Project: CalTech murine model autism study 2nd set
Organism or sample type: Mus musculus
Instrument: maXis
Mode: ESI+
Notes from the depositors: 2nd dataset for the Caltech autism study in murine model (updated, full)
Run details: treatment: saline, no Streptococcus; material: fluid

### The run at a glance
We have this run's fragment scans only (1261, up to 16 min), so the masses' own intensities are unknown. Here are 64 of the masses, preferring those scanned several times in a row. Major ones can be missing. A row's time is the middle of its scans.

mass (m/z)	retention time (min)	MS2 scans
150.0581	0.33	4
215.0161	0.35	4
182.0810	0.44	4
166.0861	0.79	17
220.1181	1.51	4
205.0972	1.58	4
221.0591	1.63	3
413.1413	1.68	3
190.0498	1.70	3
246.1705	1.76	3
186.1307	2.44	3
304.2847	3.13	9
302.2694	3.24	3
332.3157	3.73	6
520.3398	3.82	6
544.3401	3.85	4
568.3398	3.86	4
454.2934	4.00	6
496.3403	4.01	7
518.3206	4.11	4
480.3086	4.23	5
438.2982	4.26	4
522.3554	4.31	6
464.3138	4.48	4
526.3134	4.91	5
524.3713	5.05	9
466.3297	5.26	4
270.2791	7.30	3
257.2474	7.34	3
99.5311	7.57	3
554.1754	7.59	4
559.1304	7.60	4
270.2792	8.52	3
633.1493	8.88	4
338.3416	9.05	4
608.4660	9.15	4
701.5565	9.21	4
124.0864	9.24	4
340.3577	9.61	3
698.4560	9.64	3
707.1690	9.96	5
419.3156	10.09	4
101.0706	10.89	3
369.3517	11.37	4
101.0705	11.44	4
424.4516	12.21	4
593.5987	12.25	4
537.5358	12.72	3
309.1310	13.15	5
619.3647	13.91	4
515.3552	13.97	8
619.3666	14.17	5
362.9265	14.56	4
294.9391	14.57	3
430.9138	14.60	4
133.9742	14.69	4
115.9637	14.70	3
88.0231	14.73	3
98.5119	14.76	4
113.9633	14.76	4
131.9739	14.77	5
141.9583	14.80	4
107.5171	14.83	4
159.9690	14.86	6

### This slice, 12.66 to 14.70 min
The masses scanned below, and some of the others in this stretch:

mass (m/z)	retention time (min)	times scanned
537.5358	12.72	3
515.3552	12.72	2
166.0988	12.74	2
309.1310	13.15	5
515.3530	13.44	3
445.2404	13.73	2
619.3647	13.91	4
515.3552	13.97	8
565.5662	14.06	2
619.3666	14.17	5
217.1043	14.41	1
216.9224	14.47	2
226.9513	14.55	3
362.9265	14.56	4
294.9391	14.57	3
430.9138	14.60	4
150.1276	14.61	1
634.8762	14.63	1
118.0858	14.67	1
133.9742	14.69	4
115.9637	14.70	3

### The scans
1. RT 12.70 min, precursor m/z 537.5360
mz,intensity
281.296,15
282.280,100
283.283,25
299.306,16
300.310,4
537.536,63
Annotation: Assigned product ions: 299.306 C18H39N2O+, 282.280 C18H36NO+, 281.296 C18H37N2+. Likely formula C34H68N2O2 ([M+H]+, ion C34H69N2O2+). Class: Fatty Acyls.
Chance of each structure for C34H68N2O2 [M+H]+:
- N-[2-(hexadecanoylamino)ethyl]hexadecanamide, CCCCCCCCCCCCCCCC(=O)NCCNC(=O)CCCCCCCCCCCCCCC 59%
- something else 41%

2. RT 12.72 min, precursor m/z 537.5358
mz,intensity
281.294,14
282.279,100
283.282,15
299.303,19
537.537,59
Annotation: Likely formula C34H68N2O2 ([M+H]+, ion C34H69N2O2+). Class: Fatty Acyls.
Chance of each structure for C34H68N2O2 [M+H]+:
- N-[2-(hexadecanoylamino)ethyl]hexadecanamide, CCCCCCCCCCCCCCCC(=O)NCCNC(=O)CCCCCCCCCCCCCCC 59%
- something else 41%

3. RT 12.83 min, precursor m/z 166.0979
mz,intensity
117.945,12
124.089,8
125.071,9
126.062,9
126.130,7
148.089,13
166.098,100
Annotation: Ion formula probably C8H12N3O+.

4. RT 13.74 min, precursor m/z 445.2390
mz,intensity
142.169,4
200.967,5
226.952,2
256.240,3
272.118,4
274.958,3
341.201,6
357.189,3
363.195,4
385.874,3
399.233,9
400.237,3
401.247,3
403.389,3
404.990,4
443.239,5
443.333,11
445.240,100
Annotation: Precursor loses CO2 to 401.247, CH2O2 to 399.233.

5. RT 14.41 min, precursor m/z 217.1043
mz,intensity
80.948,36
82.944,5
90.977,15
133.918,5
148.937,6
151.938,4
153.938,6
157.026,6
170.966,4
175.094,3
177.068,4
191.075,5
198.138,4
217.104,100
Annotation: Reads as inorganic or metal-containing ion.

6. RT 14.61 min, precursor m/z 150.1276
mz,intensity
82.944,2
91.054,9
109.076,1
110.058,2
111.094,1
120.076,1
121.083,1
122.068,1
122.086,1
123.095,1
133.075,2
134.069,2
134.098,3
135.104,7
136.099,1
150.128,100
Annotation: Ion formula C10H16N+; adduct and structure open.

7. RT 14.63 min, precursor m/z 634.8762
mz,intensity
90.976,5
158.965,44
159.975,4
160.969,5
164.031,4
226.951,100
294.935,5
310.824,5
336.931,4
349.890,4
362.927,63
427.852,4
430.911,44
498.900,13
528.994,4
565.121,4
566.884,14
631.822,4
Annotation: Reads as salt cluster ion.

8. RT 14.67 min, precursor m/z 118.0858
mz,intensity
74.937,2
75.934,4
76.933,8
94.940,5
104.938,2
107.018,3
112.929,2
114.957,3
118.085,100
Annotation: Ion formula probably C5H12NO2+. This scan alone may not settle the call.

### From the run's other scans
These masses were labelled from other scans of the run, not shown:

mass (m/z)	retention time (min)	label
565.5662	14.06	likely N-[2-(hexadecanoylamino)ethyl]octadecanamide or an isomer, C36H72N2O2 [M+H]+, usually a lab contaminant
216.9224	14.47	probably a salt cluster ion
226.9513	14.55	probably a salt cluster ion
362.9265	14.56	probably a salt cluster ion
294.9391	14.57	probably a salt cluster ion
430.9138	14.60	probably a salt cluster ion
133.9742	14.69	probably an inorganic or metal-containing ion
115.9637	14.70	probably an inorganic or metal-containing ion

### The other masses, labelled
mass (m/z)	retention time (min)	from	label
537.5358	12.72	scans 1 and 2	probably C34H68N2O2 [M+H]+
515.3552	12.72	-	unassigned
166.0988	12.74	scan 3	tentatively C8H12N3O+
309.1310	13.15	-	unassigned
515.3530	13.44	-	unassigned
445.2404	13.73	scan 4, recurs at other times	unassigned (perhaps background, or a peak's tail)
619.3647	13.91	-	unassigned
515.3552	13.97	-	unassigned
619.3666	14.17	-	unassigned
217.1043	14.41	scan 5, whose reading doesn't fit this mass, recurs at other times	unassigned (perhaps background, or a peak's tail)
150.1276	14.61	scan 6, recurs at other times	C10H16N+ (perhaps background, or a peak's tail)
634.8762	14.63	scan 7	probably a salt cluster ion
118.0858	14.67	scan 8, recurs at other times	tentatively C5H12NO2+ (perhaps background, or a peak's tail)